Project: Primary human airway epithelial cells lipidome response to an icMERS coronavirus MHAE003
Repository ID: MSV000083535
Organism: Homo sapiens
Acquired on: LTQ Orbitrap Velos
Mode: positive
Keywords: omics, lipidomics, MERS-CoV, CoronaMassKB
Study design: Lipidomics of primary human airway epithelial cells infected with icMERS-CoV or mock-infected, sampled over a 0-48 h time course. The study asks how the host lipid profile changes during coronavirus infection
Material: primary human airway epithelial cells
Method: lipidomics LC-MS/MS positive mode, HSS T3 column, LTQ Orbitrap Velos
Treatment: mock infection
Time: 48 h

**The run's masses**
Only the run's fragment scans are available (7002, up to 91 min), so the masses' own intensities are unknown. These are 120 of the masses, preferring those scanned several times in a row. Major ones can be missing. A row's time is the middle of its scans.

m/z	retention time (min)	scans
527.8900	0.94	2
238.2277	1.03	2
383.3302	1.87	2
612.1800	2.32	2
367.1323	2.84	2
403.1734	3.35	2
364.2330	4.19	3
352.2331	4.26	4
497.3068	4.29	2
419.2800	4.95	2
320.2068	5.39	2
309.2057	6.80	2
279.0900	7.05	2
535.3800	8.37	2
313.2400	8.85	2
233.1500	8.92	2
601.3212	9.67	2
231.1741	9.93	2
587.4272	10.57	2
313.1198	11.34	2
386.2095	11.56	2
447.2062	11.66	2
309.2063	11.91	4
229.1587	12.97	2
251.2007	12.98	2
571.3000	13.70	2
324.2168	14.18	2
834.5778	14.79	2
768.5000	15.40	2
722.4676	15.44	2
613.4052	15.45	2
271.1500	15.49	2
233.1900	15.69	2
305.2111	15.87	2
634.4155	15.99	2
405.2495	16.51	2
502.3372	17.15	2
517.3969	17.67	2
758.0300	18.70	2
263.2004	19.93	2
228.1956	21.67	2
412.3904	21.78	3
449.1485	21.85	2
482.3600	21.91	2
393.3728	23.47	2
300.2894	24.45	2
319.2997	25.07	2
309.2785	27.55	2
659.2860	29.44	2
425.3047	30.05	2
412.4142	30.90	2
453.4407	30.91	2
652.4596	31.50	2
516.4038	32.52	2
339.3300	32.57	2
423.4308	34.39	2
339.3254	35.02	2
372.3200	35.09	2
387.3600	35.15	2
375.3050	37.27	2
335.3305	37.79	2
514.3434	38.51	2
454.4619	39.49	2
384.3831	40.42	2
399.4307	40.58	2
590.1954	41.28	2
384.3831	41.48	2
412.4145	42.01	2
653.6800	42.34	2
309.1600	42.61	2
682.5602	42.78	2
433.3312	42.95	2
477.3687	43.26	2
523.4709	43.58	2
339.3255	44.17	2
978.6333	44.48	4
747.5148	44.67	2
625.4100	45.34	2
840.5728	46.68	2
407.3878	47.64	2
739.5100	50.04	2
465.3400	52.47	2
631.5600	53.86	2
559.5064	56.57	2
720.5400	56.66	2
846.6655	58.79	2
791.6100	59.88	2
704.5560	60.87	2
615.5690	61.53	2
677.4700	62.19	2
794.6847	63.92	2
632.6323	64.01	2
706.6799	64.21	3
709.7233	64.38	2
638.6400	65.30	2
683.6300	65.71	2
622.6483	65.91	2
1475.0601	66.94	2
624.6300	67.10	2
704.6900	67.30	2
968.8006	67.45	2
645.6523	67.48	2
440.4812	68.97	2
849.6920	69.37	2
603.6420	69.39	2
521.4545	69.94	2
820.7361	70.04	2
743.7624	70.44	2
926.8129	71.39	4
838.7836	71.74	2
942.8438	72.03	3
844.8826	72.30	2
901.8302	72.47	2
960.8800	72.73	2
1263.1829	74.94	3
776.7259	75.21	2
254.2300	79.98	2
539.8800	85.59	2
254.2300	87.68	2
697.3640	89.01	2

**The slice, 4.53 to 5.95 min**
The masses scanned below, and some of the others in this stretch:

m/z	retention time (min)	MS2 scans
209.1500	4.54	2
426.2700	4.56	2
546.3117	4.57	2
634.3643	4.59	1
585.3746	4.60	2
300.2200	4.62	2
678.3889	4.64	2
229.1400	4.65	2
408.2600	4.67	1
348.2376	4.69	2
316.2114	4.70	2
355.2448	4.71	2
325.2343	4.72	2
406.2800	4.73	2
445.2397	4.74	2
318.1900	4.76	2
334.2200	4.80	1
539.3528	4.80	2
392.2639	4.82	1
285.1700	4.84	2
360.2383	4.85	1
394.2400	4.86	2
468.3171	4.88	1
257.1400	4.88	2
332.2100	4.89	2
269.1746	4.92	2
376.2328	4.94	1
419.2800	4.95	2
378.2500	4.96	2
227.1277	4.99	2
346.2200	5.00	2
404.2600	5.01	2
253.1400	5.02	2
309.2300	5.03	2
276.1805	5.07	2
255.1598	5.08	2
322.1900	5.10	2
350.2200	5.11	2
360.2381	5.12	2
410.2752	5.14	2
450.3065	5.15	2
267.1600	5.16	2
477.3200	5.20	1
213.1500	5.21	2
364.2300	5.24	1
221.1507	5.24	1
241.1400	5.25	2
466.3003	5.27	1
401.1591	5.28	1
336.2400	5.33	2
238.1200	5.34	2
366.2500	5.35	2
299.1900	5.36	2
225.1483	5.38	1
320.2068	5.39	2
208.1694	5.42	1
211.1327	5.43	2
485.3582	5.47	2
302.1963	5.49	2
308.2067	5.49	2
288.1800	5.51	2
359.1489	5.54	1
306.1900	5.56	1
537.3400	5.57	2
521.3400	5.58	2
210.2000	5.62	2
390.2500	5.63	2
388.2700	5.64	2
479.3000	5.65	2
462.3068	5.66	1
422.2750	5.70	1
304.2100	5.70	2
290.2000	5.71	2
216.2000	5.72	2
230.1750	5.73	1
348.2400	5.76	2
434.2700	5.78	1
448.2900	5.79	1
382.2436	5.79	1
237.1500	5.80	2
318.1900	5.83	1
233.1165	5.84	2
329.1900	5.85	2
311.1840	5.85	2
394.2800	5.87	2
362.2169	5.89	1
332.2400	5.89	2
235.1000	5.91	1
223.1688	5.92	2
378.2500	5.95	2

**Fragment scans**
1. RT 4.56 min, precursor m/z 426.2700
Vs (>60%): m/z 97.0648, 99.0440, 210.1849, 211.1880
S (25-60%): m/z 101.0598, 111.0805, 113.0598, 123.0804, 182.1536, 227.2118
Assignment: Ion formula probably C19H40NO9+. This scan alone may not settle the call. (p = 0.80).
Peaks:
- 97.0648 C6H9O+
- 99.0440 C5H7O2+
- 101.0598 C5H9O2+
- 111.0805 C7H11O+
- 113.0598 C6H9O2+
- 123.0804 C8H11O+
- 182.1536 C11H20NO+
- 210.1849 C13H24NO+

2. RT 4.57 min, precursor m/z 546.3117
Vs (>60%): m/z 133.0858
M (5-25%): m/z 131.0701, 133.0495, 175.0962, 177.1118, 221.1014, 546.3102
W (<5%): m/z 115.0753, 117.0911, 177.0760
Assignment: Ion C23H48NO13+, likely [M+NH4]+ of C23H44O13; structure open. (p = 0.83).
Candidates for C23H44O13 [M+NH4]+, with the chance of each:
- C=COCCOCCOCCOCCOCCOCCOCCOCCOCCOCCOC(=O)O (in silico) 9%
- O=CCOCCOCCOCCOCCOCCOCCOCCOCCOCCOCCC(=O)O 4%
- CC(=O)OCCOCCOCCOCCOCCOCCOCCOCCOCCOCCC(=O)O 3%
- C=COC(=O)OCCOCCOCCOCCOCCOCCOCCOCCOCCOCCO (in silico) 3%
- not listed 81%
Peaks:
- 117.0911 C6H13O2+
- 131.0701 C6H11O3+
- 133.0495 C5H9O4+
- 133.0858 C6H13O3+
- 175.0962 C8H15O4+
- 177.1118 C8H17O4+
- 221.1014 C9H17O6+
- 546.3102 C23H48NO13+ (precursor)

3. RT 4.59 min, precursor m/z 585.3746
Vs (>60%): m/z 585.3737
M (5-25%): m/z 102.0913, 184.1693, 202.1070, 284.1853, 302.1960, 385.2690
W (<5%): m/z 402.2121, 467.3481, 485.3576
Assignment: Ion C30H53N2O9+, likely [M+H]+ of C30H52N2O9; structure open. (p = 0.71).
Peaks:
- 102.0913 C5H12NO+
- 184.1693 C11H22NO+
- 202.1070 C9H16NO4+
- 284.1853 C15H26NO4+
- 302.1960 C15H28NO5+
- 385.2690 C20H37N2O5+
- 402.2121 C19H32NO8+
- 467.3481 C26H47N2O5+
- 485.3576 C26H49N2O6+
- 585.3737 C30H53N2O9+ (precursor)

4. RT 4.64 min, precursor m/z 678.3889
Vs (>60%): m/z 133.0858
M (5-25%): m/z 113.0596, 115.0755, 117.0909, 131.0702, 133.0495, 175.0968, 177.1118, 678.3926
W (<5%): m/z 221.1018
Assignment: Ion C29H60NO16+, likely [M+NH4]+ of C29H56O16; structure open. (p = 0.92).
Candidates for C29H56O16 [M+NH4]+, with the chance of each:
- C=COCCOCCOCCOCCOCCOCCOCCOCCOCCOCCOCCOCCOCCOC(=O)O (in silico) 7%
- CC(C)(C)OC(=O)COCCOCCOCCOCCOCCOCCOCCOCCOCCOCCOCCOC(=O)O (in silico) 5%
- not listed 88%
Peaks:
- 113.0596 C6H9O2+
- 115.0755 C6H11O2+
- 117.0909 C6H13O2+
- 131.0702 C6H11O3+
- 133.0495 C5H9O4+
- 133.0858 C6H13O3+
- 175.0968 C8H15O4+
- 177.1118 C8H17O4+
- 221.1018 C9H17O6+
- 678.3926 C29H60NO16+ (precursor)

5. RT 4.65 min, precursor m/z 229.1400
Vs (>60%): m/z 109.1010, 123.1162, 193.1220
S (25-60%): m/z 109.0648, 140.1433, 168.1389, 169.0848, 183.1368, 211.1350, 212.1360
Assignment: Formula: undetermined. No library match.

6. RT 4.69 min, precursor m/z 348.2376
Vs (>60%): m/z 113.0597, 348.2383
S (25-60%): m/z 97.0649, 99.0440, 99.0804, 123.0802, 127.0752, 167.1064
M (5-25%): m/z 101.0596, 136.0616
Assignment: Ion formula probably C17H34NO6+. (p = 0.78).
Peaks:
- 97.0649 C6H9O+
- 99.0440 C5H7O2+
- 99.0804 C6H11O+
- 101.0596 C5H9O2+
- 113.0597 C6H9O2+
- 123.0802 C8H11O+
- 127.0752 C7H11O2+
- 167.1064 C10H15O2+
- 348.2383 C17H34NO6+ (precursor)

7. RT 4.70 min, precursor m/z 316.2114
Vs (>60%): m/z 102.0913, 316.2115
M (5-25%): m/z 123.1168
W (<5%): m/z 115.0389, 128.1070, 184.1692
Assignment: Ion C16H30NO5+, likely [M+H]+ of C16H29NO5; structure open. (p = 0.90). Likely class: Fatty Acyls.
Candidates for C16H29NO5 [M+H]+, with the chance of each:
- COC(=O)CCC(=O)OCCN1C(C)(C)CC(O)CC1(C)C 11%
- CC1(C)CC(OC(=O)CCCC(=O)O)CC(C)(C)N1CCO (in silico) 3%
- COC(=O)CCC(=O)OC1CC(C)(C)N(CCO)C(C)(C)C1 (in silico) 3%
- not listed 83%
Peaks:
- 102.0913 C5H12NO+
- 123.1168 C9H15+
- 128.1070 C7H14NO+
- 316.2115 C16H30NO5+ (precursor)

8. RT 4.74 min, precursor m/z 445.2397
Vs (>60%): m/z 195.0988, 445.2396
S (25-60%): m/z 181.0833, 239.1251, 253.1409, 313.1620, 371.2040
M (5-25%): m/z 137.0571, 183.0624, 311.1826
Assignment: Ion formula probably C20H38NaO9+. (p = 0.69).
Peaks:
- 137.0571 C6H10NaO2+
- 181.0833 C8H14NaO3+
- 183.0624 C7H12NaO4+
- 195.0988 C9H16NaO3+
- 239.1251 C11H20NaO4+
- 253.1409 C12H22NaO4+
- 311.1826 C15H28NaO5+
- 313.1620 C14H26NaO6+
- 445.2396 C20H38NaO9+ (precursor)

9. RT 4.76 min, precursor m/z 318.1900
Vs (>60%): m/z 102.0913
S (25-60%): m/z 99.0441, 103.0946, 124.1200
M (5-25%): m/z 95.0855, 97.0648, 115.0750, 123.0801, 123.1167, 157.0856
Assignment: Ion formula probably C15H28NO6+. (p = 0.50).
Peaks:
- 95.0855 C7H11+
- 97.0648 C6H9O+
- 99.0441 C5H7O2+
- 115.0750 C6H11O2+
- 123.0801 C8H11O+
- 123.1167 C9H15+
- 157.0856 C8H13O3+

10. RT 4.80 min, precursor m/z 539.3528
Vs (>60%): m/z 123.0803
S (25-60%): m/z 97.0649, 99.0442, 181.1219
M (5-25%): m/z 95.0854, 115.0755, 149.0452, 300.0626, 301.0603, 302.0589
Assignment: Low-mass fragments fit 95.0854 C7H11+. Formula: undetermined. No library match.

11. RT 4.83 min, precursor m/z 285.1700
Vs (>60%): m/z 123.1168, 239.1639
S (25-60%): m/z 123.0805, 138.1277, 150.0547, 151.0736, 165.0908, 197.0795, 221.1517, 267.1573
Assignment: Ion formula probably C15H25O5+. Another ion of the same compound would help confirm this. (p = 0.89).
Peaks:
- 123.0805 C8H11O+
- 123.1168 C9H15+
- 165.0908 C10H13O2+
- 197.0795 C10H13O4+
- 239.1639 C14H23O3+
- 267.1573 C15H23O4+

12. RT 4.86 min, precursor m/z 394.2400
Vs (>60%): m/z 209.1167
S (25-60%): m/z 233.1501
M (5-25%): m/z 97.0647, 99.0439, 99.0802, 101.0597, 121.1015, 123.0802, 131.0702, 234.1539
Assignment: Ion formula probably C18H36NO8+. Another ion of the same compound would help confirm this. (p = 0.51).
Peaks:
- 97.0647 C6H9O+
- 99.0439 C5H7O2+
- 99.0802 C6H11O+
- 101.0597 C5H9O2+
- 121.1015 C9H13+
- 123.0802 C8H11O+
- 131.0702 C6H11O3+
- 209.1167 C12H17O3+

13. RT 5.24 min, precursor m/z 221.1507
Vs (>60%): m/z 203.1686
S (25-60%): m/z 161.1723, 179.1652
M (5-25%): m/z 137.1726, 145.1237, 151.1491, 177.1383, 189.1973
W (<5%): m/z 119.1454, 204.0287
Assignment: Ion formula probably C12H22NaO2+. This scan alone may not settle the call. Much of the strong signal is not assigned to this ion.

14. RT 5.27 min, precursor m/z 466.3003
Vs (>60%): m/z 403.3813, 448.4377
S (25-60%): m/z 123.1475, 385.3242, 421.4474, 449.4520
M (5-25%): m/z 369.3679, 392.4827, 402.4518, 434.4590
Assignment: Ion formula probably C22H44NO9+. This scan alone may not settle the call. Much of the strong signal is not assigned to this ion.

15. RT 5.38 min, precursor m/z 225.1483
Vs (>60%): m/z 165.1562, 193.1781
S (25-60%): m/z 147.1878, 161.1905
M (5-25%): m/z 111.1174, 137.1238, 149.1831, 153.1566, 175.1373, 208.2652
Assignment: Low-mass fragments fit 111.1174 C8H15+. Formula: undetermined. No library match.

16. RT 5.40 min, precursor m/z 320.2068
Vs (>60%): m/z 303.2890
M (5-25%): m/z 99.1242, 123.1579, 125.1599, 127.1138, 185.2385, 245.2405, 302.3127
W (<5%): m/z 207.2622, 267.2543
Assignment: Ion formula C15H30NO6+; adduct and structure open. This scan alone may not settle the call. Much of the strong signal is not assigned to this ion.

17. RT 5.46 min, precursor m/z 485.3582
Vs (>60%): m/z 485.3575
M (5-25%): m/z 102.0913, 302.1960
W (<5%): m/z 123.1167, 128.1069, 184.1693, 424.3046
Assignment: Likely CC1(C)CC(OC(=O)CCC(=O)OC2CC(C)(C)N(CCO)C(C)(C)C2)CC(C)(C)N1CCO (C26H48N2O6, [M+H]+). (p = 0.72). Likely class: Piperidines.
Candidates for C26H48N2O6 [M+H]+, with the chance of each:
- CC1(C)CC(OC(=O)CCC(=O)OC2CC(C)(C)N(CCO)C(C)(C)C2)CC(C)(C)N1CCO 72%
- CCON1C(C)(C)CC(OC(=O)CCC(=O)OC2CC(C)(C)N(OCC)C(C)(C)C2)CC1(C)C 4%
- not listed 24%
Peaks:
- 102.0913 C5H12NO+
- 123.1167 C9H15+
- 128.1069 C7H14NO+
- 184.1693 C11H22NO+
- 302.1960 C15H28NO5+
- 485.3575 C26H49N2O6+ (precursor)

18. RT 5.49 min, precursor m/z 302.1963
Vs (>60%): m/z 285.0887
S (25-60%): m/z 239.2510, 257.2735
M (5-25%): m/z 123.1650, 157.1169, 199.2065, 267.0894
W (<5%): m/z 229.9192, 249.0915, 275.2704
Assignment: Ion formula probably C15H28NO5+. This scan alone may not settle the call. Much of the strong signal is not assigned to this ion.

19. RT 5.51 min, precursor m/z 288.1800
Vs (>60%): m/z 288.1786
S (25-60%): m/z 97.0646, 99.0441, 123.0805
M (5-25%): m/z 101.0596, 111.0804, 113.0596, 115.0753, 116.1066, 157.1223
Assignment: Ion formula C14H26NO5+; adduct and structure open. (p = 1.00).
Peaks:
- 97.0646 C6H9O+
- 99.0441 C5H7O2+
- 101.0596 C5H9O2+
- 111.0804 C7H11O+
- 113.0596 C6H9O2+
- 115.0753 C6H11O2+
- 123.0805 C8H11O+
- 157.1223 C9H17O2+
- 288.1786 C14H26NO5+ (precursor)

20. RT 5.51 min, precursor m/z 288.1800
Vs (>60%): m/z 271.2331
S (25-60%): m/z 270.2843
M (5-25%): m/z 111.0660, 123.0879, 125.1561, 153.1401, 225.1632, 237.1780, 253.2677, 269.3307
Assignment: Ion formula C14H26NO5+; adduct and structure open. This scan alone may not settle the call. Much of the strong signal is not assigned to this ion.

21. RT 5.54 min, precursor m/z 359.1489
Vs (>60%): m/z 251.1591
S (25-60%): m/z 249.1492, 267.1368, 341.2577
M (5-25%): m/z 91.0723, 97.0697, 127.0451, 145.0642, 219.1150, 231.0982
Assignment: Ion formula probably C20H23O6+. Much of the strong signal is not assigned to this ion.

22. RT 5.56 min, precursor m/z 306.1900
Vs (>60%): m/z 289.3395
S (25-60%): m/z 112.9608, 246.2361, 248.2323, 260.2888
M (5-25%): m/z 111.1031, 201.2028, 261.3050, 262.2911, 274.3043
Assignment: Ion formula probably C14H28NO6+. Another ion of the same compound would help confirm this.

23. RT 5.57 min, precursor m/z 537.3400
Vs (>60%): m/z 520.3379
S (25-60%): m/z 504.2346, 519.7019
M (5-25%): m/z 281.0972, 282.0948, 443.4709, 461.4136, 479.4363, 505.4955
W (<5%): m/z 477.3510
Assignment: Likely siloxane background ion. This scan alone may not settle the call. (p = 0.93)

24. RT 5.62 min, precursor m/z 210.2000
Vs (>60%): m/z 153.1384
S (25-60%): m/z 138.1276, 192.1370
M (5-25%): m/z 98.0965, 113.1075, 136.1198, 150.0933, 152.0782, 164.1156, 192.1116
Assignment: Formula: undetermined. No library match.

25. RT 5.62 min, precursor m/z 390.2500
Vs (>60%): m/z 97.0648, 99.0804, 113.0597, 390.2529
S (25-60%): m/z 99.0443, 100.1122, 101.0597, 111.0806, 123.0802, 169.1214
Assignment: Low-mass fragments fit 100.1122 C6H14N+, 99.0443 C5H7O2+. Formula candidates: C19H36NO7+, score 0.29. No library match.

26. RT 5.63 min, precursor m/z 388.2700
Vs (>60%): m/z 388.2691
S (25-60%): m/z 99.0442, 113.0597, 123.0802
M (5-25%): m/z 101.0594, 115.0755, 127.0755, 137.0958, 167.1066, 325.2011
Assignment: Ion formula probably C20H38NO6+. This spectrum alone may not be enough to confirm it. (p = 0.56).
Peaks:
- 99.0442 C5H7O2+
- 101.0594 C5H9O2+
- 113.0597 C6H9O2+
- 115.0755 C6H11O2+
- 123.0802 C8H11O+
- 127.0755 C7H11O2+
- 137.0958 C9H13O+
- 167.1066 C10H15O2+
- 325.2011 C18H29O5+
- 388.2691 C20H38NO6+ (precursor)

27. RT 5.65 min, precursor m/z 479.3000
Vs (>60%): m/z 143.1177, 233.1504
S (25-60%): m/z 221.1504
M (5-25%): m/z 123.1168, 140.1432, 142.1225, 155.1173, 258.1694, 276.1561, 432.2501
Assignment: Low-mass fragments fit 140.1432 C9H18N+, 123.1168 C9H15+. Formula: undetermined. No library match.

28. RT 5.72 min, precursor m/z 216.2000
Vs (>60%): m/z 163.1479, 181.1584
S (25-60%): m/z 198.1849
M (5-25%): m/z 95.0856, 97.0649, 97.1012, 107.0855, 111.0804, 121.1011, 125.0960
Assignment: Formula: undetermined. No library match.

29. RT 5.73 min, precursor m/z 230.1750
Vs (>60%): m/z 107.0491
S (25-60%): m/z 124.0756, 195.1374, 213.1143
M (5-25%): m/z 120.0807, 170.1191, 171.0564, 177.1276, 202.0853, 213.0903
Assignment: Ion formula probably C12H24NO3+. This spectrum alone may not be enough to confirm it. (p = 0.72).
Peaks:
- 107.0491 C7H7O+
- 120.0807 C8H10N+
- 124.0756 C7H10NO+
- 177.1276 C12H17O+
- 195.1374 C12H19O2+

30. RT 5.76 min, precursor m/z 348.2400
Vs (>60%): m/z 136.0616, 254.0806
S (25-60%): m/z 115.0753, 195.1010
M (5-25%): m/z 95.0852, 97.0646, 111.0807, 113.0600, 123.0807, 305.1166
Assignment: Low-mass fragments fit 123.0807 C8H11O+, 113.0600 C6H9O2+, 111.0807 C7H11O+, 95.0852 C7H11+. Formula: undetermined. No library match.

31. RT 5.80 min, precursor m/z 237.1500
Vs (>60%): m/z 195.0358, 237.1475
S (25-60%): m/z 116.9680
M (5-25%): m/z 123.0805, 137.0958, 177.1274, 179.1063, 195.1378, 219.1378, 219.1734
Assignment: Ion formula probably C14H21O3+.

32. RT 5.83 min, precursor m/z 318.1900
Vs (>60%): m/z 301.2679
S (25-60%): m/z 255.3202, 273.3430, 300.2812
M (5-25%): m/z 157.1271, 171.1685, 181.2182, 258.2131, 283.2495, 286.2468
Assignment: Ion formula probably C15H28NO6+. This scan alone may not settle the call.

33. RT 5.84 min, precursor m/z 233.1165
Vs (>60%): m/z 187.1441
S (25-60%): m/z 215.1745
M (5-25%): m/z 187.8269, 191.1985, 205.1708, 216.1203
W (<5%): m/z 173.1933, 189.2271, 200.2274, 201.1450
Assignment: Ion formula C14H17O3+; adduct and structure open. This scan alone may not settle the call. Much of the strong signal is not assigned to this ion.

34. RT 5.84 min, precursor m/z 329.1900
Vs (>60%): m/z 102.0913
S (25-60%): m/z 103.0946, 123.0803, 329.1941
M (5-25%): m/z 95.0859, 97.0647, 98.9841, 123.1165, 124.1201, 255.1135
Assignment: Low-mass fragments fit 123.1165 C9H15+, 95.0859 C7H11+. Formula: undetermined. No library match.

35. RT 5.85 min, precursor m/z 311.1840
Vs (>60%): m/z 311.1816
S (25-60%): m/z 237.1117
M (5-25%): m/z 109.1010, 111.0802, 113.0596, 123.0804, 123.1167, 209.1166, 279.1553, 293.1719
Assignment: Low-mass fragments fit 123.1167 C9H15+, 109.1010 C8H13+. Formula: undetermined. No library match.

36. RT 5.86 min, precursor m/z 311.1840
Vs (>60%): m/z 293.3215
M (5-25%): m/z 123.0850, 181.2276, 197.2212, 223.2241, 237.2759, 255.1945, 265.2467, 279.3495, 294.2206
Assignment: Ion formula probably C17H27O5+. This scan alone may not settle the call. Much of the strong signal is not assigned to this ion.

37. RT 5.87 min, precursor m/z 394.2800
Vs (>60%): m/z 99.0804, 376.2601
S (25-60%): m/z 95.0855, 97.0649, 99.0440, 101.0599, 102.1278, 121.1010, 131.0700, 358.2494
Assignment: Low-mass fragments fit 121.1010 C9H13+, 102.1278 C6H16N+, 101.0599 C5H9O2+, 95.0855 C7H11+. Formula: undetermined. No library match.

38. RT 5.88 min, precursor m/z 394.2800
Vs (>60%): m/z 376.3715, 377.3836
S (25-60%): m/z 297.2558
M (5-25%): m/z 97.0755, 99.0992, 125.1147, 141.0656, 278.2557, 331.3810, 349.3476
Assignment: Low-mass fragments fit 141.0656 C6H9N2O2+, 97.0755 C5H9N2+. Formula: undetermined. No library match.

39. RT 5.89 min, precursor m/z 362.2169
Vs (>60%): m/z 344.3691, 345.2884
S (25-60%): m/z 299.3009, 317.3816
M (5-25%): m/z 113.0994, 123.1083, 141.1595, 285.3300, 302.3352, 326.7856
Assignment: Ion formula probably C17H32NO7+. This scan alone may not settle the call. Much of the strong signal is not assigned to this ion.

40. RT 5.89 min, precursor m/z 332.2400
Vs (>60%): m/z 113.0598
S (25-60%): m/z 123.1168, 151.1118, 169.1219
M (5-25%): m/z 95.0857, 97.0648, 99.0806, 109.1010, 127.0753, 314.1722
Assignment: Low-mass fragments fit 123.1168 C9H15+, 109.1010 C8H13+, 95.0857 C7H11+. Formula: undetermined. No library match.

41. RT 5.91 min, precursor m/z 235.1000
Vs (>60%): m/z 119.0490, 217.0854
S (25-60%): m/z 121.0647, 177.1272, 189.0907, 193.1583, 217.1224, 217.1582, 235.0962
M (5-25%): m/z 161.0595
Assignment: Formula: undetermined. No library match.

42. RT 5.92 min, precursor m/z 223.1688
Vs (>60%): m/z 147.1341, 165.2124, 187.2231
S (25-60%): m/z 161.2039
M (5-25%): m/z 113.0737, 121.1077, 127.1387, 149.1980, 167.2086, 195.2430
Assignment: Ion formula probably C14H23O2+. This scan alone may not settle the call. Much of the strong signal is not assigned to this ion.

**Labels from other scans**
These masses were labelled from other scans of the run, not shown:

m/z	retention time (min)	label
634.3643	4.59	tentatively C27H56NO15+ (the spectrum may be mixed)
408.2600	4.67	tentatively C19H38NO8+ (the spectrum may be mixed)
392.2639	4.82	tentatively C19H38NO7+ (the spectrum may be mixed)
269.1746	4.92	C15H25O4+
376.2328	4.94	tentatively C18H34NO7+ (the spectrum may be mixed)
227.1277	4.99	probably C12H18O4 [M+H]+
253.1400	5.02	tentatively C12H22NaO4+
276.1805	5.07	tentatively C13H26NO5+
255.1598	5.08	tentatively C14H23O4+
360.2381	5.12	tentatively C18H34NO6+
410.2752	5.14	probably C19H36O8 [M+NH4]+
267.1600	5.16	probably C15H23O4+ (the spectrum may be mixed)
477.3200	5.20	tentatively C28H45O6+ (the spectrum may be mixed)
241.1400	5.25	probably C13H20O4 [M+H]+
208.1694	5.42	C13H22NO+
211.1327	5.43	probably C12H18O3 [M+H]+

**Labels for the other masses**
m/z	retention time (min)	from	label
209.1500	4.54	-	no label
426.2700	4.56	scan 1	tentatively C19H40NO9+
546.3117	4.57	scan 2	probably C23H44O13 [M+NH4]+
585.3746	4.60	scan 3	probably C30H52N2O9 [M+H]+
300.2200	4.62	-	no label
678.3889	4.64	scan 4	probably C29H56O16 [M+NH4]+
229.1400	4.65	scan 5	no label
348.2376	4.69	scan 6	tentatively C17H34NO6+
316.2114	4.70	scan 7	probably C16H29NO5 [M+H]+
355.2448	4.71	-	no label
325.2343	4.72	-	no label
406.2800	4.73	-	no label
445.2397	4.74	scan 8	tentatively C20H38NaO9+
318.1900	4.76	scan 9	tentatively C15H28NO6+
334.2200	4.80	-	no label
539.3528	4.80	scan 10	no label
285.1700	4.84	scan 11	tentatively C15H25O5+
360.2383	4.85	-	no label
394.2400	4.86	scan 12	tentatively C18H36NO8+
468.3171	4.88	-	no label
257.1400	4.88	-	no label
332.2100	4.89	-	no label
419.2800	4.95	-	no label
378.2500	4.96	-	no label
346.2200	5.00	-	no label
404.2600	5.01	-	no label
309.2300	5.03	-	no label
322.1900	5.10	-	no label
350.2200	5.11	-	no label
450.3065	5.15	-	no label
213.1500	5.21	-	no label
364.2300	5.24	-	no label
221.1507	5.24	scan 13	tentatively C12H22NaO2+ (the spectrum may be mixed)
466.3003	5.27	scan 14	tentatively C22H44NO9+ (the spectrum may be mixed)
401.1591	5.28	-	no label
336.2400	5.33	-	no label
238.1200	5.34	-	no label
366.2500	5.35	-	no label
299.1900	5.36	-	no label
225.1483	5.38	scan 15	no label
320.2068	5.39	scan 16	probably C15H30NO6+ (the spectrum may be mixed)
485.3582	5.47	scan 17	likely CC1(C)CC(OC(=O)CCC(=O)OC2CC(C)(C)N(CCO)C(C)(C)C2)CC(C)(C)N1CCO, C26H48N2O6 [M+H]+, usually a lab contaminant
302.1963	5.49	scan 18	tentatively C15H28NO5+ (the spectrum may be mixed)
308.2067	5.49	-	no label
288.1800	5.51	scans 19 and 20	C14H26NO5+
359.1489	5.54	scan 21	tentatively C20H23O6+ (the spectrum may be mixed)
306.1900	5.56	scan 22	tentatively C14H28NO6+
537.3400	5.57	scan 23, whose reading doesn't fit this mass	no label
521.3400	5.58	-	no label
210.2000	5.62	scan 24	no label
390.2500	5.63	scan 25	no label
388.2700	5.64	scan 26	tentatively C20H38NO6+
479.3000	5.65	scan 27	no label
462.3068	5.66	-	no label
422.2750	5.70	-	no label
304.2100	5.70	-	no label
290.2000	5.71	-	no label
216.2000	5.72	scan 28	no label
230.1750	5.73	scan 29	tentatively C12H24NO3+
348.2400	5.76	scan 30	no label
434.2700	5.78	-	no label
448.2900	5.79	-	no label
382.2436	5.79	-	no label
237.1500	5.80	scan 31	tentatively C14H21O3+
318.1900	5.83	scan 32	tentatively C15H28NO6+
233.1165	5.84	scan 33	probably C14H17O3+ (the spectrum may be mixed)
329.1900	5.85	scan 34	no label
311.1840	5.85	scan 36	tentatively C17H27O5+ (the spectrum may be mixed)
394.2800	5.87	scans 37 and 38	no label
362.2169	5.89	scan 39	tentatively C17H32NO7+ (the spectrum may be mixed)
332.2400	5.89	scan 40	no label
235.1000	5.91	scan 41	no label
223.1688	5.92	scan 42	tentatively C14H23O2+ (the spectrum may be mixed)
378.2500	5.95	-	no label